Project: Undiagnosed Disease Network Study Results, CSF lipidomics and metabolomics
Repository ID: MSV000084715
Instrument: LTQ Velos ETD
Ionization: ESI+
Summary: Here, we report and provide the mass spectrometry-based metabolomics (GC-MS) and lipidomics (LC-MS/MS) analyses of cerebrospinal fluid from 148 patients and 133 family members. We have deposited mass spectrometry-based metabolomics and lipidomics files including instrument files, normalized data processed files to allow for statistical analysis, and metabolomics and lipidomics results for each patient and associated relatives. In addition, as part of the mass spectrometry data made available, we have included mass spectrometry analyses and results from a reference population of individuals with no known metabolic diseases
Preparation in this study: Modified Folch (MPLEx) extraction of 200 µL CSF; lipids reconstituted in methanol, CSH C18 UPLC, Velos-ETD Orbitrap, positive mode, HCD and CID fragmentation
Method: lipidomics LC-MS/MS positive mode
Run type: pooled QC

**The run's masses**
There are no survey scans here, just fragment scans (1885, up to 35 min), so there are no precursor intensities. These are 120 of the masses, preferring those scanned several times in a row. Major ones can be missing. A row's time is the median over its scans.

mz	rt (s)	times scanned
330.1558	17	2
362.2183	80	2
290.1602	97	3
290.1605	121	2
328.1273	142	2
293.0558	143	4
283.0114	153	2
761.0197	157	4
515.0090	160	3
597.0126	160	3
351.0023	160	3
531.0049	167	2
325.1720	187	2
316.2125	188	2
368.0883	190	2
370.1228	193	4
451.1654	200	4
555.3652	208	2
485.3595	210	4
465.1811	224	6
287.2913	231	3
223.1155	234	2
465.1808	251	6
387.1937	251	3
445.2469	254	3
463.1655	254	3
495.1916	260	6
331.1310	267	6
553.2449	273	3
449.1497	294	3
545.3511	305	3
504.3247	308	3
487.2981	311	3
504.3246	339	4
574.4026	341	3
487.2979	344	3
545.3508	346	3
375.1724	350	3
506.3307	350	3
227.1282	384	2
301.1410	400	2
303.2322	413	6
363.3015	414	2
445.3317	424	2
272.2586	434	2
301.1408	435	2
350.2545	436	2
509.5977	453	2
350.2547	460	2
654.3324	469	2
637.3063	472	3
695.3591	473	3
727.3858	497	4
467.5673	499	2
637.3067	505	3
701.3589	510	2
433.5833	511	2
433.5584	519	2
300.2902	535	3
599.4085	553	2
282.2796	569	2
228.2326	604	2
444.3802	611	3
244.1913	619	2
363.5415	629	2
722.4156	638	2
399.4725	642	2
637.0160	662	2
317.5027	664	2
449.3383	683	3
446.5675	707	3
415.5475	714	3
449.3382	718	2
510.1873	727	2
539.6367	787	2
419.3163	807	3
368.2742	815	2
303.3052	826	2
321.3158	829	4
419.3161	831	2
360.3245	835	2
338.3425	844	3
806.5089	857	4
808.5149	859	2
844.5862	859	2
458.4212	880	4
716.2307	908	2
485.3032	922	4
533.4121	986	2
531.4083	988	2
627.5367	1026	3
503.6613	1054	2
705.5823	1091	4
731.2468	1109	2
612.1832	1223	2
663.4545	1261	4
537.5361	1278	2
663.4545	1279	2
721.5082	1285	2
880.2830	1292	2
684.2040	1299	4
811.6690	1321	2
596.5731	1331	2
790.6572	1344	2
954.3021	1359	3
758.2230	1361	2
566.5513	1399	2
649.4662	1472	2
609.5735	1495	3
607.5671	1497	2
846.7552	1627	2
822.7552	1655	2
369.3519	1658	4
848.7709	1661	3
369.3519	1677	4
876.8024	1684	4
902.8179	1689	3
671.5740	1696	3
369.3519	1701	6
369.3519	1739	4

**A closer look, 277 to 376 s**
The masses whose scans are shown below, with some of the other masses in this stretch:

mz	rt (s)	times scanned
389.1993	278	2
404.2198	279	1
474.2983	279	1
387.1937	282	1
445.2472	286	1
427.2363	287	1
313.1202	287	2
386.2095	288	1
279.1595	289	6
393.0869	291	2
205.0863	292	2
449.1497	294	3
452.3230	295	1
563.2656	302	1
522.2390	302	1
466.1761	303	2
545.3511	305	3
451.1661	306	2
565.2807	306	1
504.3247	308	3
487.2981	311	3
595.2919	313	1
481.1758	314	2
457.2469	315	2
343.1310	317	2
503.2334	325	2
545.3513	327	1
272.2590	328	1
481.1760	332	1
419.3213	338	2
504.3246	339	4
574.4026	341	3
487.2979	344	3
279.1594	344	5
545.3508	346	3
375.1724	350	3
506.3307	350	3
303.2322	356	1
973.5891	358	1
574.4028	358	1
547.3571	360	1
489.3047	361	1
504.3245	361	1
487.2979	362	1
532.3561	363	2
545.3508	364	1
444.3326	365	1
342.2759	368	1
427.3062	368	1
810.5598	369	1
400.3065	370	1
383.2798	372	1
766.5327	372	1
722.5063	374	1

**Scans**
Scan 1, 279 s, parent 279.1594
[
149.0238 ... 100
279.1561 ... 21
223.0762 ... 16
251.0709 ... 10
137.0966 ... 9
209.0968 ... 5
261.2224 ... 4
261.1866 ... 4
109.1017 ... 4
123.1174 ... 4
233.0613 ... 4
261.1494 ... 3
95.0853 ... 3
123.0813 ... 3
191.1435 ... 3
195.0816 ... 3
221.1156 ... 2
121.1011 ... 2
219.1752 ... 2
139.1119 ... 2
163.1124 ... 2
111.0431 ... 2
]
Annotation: Ion C16H23O4+, likely [M+H]+ of C16H22O4; structure open. Class: Benzene and substituted derivatives.

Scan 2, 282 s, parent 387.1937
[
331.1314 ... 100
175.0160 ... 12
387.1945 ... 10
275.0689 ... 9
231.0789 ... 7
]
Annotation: Neutral losses: C4H8 to 331.1314. Candidate ion formulas, none certain: C19H32O6P+ 0.58; C24H28NaO3+ 0.09. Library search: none.

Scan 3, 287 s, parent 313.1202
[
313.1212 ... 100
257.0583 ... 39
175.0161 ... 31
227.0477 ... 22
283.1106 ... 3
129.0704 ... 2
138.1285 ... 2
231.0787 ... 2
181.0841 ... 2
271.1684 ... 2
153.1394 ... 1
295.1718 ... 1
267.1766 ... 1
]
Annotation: Neutral losses: C4H8 to 257.0583. Fragments with one fitting formula: 129.0704 C10H9+. Candidate ion formulas, none certain: C15H22O5P+ 0.71; C20H18NaO2+ 0.09. If right, neutral C15H21O5P, [M+H]+. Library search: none.

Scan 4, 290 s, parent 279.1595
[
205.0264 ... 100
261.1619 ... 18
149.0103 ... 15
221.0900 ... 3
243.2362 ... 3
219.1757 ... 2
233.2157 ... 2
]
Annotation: Ion formula C16H23O4+; adduct and structure open. A better scan would help confirm this. Much of the strong signal is not assigned to this ion.

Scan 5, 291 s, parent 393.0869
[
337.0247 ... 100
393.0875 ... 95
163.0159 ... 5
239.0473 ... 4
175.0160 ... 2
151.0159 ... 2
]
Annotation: Neutral losses: C4H8 to 337.0247. Candidate ion formulas, none certain: C15H23O8P2+ 0.51; C20H19NaO5P+ 0.12. If right, neutral C15H22O8P2, [M+H]+. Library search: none.

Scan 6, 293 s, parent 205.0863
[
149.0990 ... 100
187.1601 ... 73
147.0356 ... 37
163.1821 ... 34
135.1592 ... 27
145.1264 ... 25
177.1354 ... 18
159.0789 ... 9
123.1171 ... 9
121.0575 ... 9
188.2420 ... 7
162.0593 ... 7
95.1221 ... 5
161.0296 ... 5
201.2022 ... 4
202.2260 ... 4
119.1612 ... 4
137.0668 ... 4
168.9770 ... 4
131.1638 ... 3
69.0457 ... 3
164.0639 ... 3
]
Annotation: Best ion formula, uncertain: C12H13O3+. A better scan would help confirm this. Much of the strong signal is not assigned to this ion.

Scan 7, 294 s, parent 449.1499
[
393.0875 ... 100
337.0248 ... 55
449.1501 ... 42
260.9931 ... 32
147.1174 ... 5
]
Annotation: Neutral losses: C4H8 to 393.0875. Candidate ion formulas, none certain: C19H31O8P2+ 0.43; C24H27NaO5P+ 0.09. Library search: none.

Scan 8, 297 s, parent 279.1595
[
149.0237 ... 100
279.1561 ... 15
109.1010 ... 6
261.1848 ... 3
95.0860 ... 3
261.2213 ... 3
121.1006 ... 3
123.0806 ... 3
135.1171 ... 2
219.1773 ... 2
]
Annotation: [M+H]+ of C16H22O4; a weak lead is Dibutyl phthalate, CCCCOC(=O)c1ccccc1C(=O)OCCCC or something close to it.

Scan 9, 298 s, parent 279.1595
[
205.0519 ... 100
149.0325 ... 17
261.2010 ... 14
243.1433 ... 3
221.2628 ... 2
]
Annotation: Ion formula C16H23O4+; adduct and structure open. A better scan would help confirm this. Much of the strong signal is not assigned to this ion.

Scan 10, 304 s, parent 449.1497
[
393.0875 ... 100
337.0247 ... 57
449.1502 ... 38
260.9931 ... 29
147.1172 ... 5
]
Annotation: Neutral losses: C4H8 to 393.0875. Candidate ion formulas, none certain: C19H31O8P2+ 0.45; C24H27NaO5P+ 0.10. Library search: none.

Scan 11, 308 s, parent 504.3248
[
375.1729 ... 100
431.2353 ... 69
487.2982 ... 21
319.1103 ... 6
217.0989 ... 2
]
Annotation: Neutral losses: NH3 to 487.2982. Best ion formula, uncertain: C29H47NO4P+.
Candidates for C29H43O4P [M+NH4]+, with the chance of each:
- 0.47 CC(C)(C)c1cc2c(c(C(C)(C)C)c1)OP(=O)(O)Oc1c(cc(C(C)(C)C)cc1C(C)(C)C)C2
- 0.53 other

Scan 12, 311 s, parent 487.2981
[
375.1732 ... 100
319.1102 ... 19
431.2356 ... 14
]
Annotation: Neutral losses: C4H8 to 431.2356. Tentatively CC(C)(C)c1cc2c(c(C(C)(C)C)c1)OP(=O)(O)Oc1c(cc(C(C)(C)C)cc1C(C)(C)C)C2 (C29H43O4P, [M+H]+). Class: Organic phosphoric acids and derivatives.
Candidates for C29H43O4P [M+H]+, with the chance of each:
- 0.54 CC(C)(C)c1cc2c(c(C(C)(C)C)c1)OP(=O)(O)Oc1c(cc(C(C)(C)C)cc1C(C)(C)C)C2
- 0.04 CC(C)(C)c1ccc2c(C(C)(C)C)c1Cc1c(C(C)(C)C)ccc(c1C(C)(C)C)OP(=O)(O)O2
- 0.04 COP1(=O)Oc2c(cc(C(C)(C)C)cc2C(C)(C)C)-c2cc(C(C)(C)C)cc(C(C)(C)C)c2O1
- 0.04 CC(C)(C)c1cc2c(c(C(C)(C)C)c1)Cc1c(cc(C(C)(C)C)cc1C(C)(C)C)OP(=O)(O)O2
- 0.34 other

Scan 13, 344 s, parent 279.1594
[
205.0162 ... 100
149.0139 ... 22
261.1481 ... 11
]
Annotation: Neutral losses: H2O to 261.1481. Ion formula C16H23O4+; adduct and structure open. A better scan would help confirm this. Much of the strong signal is not assigned to this ion.

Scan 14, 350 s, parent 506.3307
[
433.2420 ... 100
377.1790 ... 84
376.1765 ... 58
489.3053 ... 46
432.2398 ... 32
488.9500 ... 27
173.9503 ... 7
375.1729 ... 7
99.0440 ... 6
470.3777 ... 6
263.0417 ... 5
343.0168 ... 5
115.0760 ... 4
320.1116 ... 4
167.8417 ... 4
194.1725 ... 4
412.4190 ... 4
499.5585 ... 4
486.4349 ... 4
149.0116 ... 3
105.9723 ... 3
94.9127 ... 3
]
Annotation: Neutral losses: NH3 to 489.3053. Best ion formula, uncertain: C29H47NO4P+. The selected precursor is its M+2 isotope peak.

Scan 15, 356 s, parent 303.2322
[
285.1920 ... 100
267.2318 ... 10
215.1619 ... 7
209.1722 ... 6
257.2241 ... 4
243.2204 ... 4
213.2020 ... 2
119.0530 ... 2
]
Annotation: Best ion formula, uncertain: C20H31O2+. A better scan would help confirm this. Much of the strong signal is not assigned to this ion.

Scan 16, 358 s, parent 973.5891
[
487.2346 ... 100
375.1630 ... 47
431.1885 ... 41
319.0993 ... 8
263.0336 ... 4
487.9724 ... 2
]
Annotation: Best ion formula, uncertain: C58H87O8P2+. A better scan would help confirm this.

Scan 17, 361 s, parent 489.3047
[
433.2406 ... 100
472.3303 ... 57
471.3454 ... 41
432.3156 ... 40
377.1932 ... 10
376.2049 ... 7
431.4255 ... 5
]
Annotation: Best ion formula, uncertain: C29H44O4P+. The selected precursor is its M+2 isotope peak.

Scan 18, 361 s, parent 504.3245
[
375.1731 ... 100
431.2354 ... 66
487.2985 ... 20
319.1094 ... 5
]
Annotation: Neutral losses: NH3 to 487.2985. Best ion formula, uncertain: C29H47NO4P+.
Candidates for C29H43O4P [M+NH4]+, with the chance of each:
- 0.47 CC(C)(C)c1cc2c(c(C(C)(C)C)c1)OP(=O)(O)Oc1c(cc(C(C)(C)C)cc1C(C)(C)C)C2
- 0.53 other

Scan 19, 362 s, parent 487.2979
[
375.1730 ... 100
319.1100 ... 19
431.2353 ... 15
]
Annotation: Neutral losses: C4H8 to 431.2353. Tentatively CC(C)(C)c1cc2c(c(C(C)(C)C)c1)OP(=O)(O)Oc1c(cc(C(C)(C)C)cc1C(C)(C)C)C2 (C29H43O4P, [M+H]+). Class: Organic phosphoric acids and derivatives.
Candidates for C29H43O4P [M+H]+, with the chance of each:
- 0.54 CC(C)(C)c1cc2c(c(C(C)(C)C)c1)OP(=O)(O)Oc1c(cc(C(C)(C)C)cc1C(C)(C)C)C2
- 0.04 CC(C)(C)c1ccc2c(C(C)(C)C)c1Cc1c(C(C)(C)C)ccc(c1C(C)(C)C)OP(=O)(O)O2
- 0.04 COP1(=O)Oc2c(cc(C(C)(C)C)cc2C(C)(C)C)-c2cc(C(C)(C)C)cc(C(C)(C)C)c2O1
- 0.04 CC(C)(C)c1cc2c(c(C(C)(C)C)c1)Cc1c(cc(C(C)(C)C)cc1C(C)(C)C)OP(=O)(O)O2
- 0.34 other

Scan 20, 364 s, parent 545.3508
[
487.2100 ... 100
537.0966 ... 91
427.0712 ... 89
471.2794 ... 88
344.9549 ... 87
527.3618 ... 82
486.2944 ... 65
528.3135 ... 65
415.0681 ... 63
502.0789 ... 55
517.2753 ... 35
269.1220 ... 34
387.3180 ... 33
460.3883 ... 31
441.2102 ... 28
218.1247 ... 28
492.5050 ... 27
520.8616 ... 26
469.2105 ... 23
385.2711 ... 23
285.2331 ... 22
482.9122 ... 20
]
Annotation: Best ion formula, uncertain: C31H50N2O4P+. Another ion of the same compound would help confirm this. Much of the strong signal is not assigned to this ion.

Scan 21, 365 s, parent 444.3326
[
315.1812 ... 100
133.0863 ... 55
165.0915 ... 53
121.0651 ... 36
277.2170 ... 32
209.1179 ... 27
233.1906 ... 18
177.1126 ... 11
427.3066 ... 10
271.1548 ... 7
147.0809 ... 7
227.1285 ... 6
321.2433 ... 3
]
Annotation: [M+NH4]+ of C24H42O6, probably CC(C)(C)CC(C)(C)c1ccc(OCCOCCOCCOCCOCCO)cc1.
Candidates for C24H42O6 [M+NH4]+, with the chance of each:
- 0.71 CC(C)(C)CC(C)(C)c1ccc(OCCOCCOCCOCCOCCO)cc1
- 0.04 CCCCCC(C)(C)c1ccc(OCCOCCOCCOCCOCCO)cc1
- 0.25 other

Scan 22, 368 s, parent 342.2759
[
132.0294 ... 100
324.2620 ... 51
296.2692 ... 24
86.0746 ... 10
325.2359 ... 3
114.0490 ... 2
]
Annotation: Ion formula C18H36N3O3+; adduct and structure open. A better scan would help confirm this.

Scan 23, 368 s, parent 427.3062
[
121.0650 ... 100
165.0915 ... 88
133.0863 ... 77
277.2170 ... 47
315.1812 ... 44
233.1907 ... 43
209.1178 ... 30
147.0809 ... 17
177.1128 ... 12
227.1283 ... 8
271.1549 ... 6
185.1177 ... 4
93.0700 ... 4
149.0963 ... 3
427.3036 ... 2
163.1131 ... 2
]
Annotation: Appears at about the same time as scan 21, and the two masses fit one molecule, C24H42O6, as [M+NH4]+ there and [M+H]+ here. Tentatively CC(C)(C)CC(C)(C)c1ccc(OCCOCCOCCOCCOCCO)cc1 (C24H42O6, [M+H]+).
Candidates for C24H42O6 [M+H]+, with the chance of each:
- 0.69 CC(C)(C)CC(C)(C)c1ccc(OCCOCCOCCOCCOCCO)cc1
- 0.04 CCCCCC(C)(C)c1ccc(OCCOCCOCCOCCOCCO)cc1
- 0.27 other

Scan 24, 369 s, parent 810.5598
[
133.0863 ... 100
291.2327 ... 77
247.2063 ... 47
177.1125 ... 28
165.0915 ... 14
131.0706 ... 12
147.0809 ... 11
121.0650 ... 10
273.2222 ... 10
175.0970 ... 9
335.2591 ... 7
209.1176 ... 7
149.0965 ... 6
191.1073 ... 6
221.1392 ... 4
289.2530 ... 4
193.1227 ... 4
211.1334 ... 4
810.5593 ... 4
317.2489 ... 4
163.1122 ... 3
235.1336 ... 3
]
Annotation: [M+NH4]+ of C41H76O14; a weak lead is CCCCCCCCCc1ccc(OCCOCCOCCOCCOCCOCCOCCOCCOCCOCCOCCOCCOCCO)cc1 or something close to it.
Candidates for C41H76O14 [M+NH4]+, with the chance of each:
- 0.38 CCCCCCCCCc1ccc(OCCOCCOCCOCCOCCOCCOCCOCCOCCOCCOCCOCCOCCO)cc1
- 0.06 CCC(C)CCC(CC)c1ccc(OCCOCCOCCOCCOCCOCCOCCOCCOCCOCCOCCOCCOCCO)cc1
- 0.05 CCCCCCC(C)(C)c1ccc(OCCOCCOCCOCCOCCOCCOCCOCCOCCOCCOCCOCCOCCO)cc1
- 0.04 CCCCCC(C)(CC)c1ccc(OCCOCCOCCOCCOCCOCCOCCOCCOCCOCCOCCOCCOCCO)cc1
- 0.47 other

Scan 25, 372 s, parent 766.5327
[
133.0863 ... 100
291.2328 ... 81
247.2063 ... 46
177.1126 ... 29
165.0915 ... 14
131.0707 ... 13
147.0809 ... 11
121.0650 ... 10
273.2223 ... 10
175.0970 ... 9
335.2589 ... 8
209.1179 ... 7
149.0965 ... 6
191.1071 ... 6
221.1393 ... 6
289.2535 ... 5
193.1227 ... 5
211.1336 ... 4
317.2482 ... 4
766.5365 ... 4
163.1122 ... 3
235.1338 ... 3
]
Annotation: [M+NH4]+ of C39H72O13; a weak lead is CCCCCCCCCc1ccc(OCCOCCOCCOCCOCCOCCOCCOCCOCCOCCOCCOCCO)cc1 or something close to it.
Candidates for C39H72O13 [M+NH4]+, with the chance of each:
- 0.36 CCCCCCCCCc1ccc(OCCOCCOCCOCCOCCOCCOCCOCCOCCOCCOCCOCCO)cc1
- 0.04 CCC(C)CCC(CC)c1ccc(OCCOCCOCCOCCOCCOCCOCCOCCOCCOCCOCCOCCO)cc1
- 0.03 CCCCCCC(C)(C)c1ccc(OCCOCCOCCOCCOCCOCCOCCOCCOCCOCCOCCOCCO)cc1
- 0.57 other

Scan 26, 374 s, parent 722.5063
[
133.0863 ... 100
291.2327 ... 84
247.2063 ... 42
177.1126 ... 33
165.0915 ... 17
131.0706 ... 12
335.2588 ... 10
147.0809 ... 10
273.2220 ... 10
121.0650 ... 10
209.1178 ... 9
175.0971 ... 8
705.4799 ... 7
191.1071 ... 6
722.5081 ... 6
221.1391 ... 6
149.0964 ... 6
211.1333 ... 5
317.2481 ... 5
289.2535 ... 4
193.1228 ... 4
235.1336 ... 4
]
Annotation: [M+NH4]+ of C37H68O12; a weak lead is CCCCCCCCCc1ccc(OCCOCCOCCOCCOCCOCCOCCOCCOCCOCCOCCO)cc1 or something close to it.
Candidates for C37H68O12 [M+NH4]+, with the chance of each:
- 0.39 CCCCCCCCCc1ccc(OCCOCCOCCOCCOCCOCCOCCOCCOCCOCCOCCO)cc1
- 0.05 CCCCCCC(C)(C)c1ccc(OCCOCCOCCOCCOCCOCCOCCOCCOCCOCCOCCO)cc1
- 0.05 CCC(C)CCC(CC)c1ccc(OCCOCCOCCOCCOCCOCCOCCOCCOCCOCCOCCO)cc1
- 0.04 CCCCCC(C)(CC)c1ccc(OCCOCCOCCOCCOCCOCCOCCOCCOCCOCCOCCO)cc1
- 0.47 other

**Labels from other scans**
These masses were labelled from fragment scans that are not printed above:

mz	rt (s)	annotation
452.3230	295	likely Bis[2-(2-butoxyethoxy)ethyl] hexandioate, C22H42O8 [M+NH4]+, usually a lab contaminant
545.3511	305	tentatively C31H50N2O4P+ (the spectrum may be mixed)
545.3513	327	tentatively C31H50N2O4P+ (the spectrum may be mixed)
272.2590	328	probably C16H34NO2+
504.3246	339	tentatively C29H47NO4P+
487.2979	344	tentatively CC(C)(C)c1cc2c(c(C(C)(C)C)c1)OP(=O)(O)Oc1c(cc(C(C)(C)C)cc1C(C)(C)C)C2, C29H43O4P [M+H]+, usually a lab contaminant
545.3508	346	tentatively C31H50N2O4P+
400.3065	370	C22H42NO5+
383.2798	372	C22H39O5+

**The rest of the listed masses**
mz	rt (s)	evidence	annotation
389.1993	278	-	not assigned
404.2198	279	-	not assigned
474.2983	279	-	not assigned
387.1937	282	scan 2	not assigned
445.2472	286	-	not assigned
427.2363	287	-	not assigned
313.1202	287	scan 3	not assigned
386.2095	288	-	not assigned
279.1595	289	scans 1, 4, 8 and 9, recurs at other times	tentatively Dibutyl phthalate or an isomer, C16H22O4 [M+H]+, usually a lab contaminant (perhaps background, or a peak's tail)
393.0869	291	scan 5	not assigned
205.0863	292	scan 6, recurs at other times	tentatively C12H13O3+ (the spectrum may be mixed) (perhaps background, or a peak's tail)
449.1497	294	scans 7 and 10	not assigned
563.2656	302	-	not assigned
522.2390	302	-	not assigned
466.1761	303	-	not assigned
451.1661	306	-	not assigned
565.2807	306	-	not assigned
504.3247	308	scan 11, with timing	probably [M+NH4]+ of the molecule that gives 487.2981 (C29H43O4P), usually a lab contaminant
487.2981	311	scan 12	tentatively CC(C)(C)c1cc2c(c(C(C)(C)C)c1)OP(=O)(O)Oc1c(cc(C(C)(C)C)cc1C(C)(C)C)C2, C29H43O4P [M+H]+, usually a lab contaminant
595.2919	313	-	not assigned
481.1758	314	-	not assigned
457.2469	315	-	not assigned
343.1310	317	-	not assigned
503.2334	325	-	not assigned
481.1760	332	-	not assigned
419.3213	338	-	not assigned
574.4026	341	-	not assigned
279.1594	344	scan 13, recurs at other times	probably C16H23O4+ (the spectrum may be mixed) (perhaps background, or a peak's tail)
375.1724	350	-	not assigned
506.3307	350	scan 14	perhaps an isotope peak of C29H47NO4P+
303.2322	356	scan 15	tentatively C20H31O2+ (the spectrum may be mixed)
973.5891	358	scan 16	tentatively C58H87O8P2+
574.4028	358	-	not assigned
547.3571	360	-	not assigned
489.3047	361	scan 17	perhaps an isotope peak of C29H44O4P+
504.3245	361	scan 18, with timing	probably [M+NH4]+ of the molecule that gives 487.2979 (C29H43O4P), usually a lab contaminant
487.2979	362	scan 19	tentatively CC(C)(C)c1cc2c(c(C(C)(C)C)c1)OP(=O)(O)Oc1c(cc(C(C)(C)C)cc1C(C)(C)C)C2, C29H43O4P [M+H]+, usually a lab contaminant
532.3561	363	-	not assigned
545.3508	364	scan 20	tentatively C31H50N2O4P+ (the spectrum may be mixed)
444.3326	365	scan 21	likely CC(C)(C)CC(C)(C)c1ccc(OCCOCCOCCOCCOCCO)cc1, C24H42O6 [M+NH4]+, usually a lab contaminant
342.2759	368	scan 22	probably C18H36N3O3+
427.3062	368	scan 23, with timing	probably [M+H]+ of the molecule that gives 444.3326 (likely CC(C)(C)CC(C)(C)c1ccc(OCCOCCOCCOCCOCCO)cc1), usually a lab contaminant
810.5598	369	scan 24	tentatively CCCCCCCCCc1ccc(OCCOCCOCCOCCOCCOCCOCCOCCOCCOCCOCCOCCOCCO)cc1 or an isomer, C41H76O14 [M+NH4]+, usually a lab contaminant
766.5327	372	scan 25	tentatively CCCCCCCCCc1ccc(OCCOCCOCCOCCOCCOCCOCCOCCOCCOCCOCCOCCO)cc1 or an isomer, C39H72O13 [M+NH4]+, usually a lab contaminant
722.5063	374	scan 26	tentatively CCCCCCCCCc1ccc(OCCOCCOCCOCCOCCOCCOCCOCCOCCOCCOCCO)cc1 or an isomer, C37H68O12 [M+NH4]+, usually a lab contaminant

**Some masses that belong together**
- At 311 s, 2 masses probably come from one molecule, tentatively CC(C)(C)c1cc2c(c(C(C)(C)C)c1)OP(=O)(O)Oc1c(cc(C(C)(C)C)cc1C(C)(C)C)C2 (C29H43O4P), usually a lab contaminant: 487.2981 [M+H]+ and 504.3247 [M+NH4]+.
- At 362 s, 2 masses probably come from one molecule, tentatively CC(C)(C)c1cc2c(c(C(C)(C)C)c1)OP(=O)(O)Oc1c(cc(C(C)(C)C)cc1C(C)(C)C)C2 (C29H43O4P), usually a lab contaminant: 487.2979 [M+H]+ and 504.3245 [M+NH4]+.
- At 365 s, 2 masses probably come from one molecule, likely CC(C)(C)CC(C)(C)c1ccc(OCCOCCOCCOCCOCCO)cc1 (C24H42O6), usually a lab contaminant: 444.3326 [M+NH4]+ and 427.3062 [M+H]+.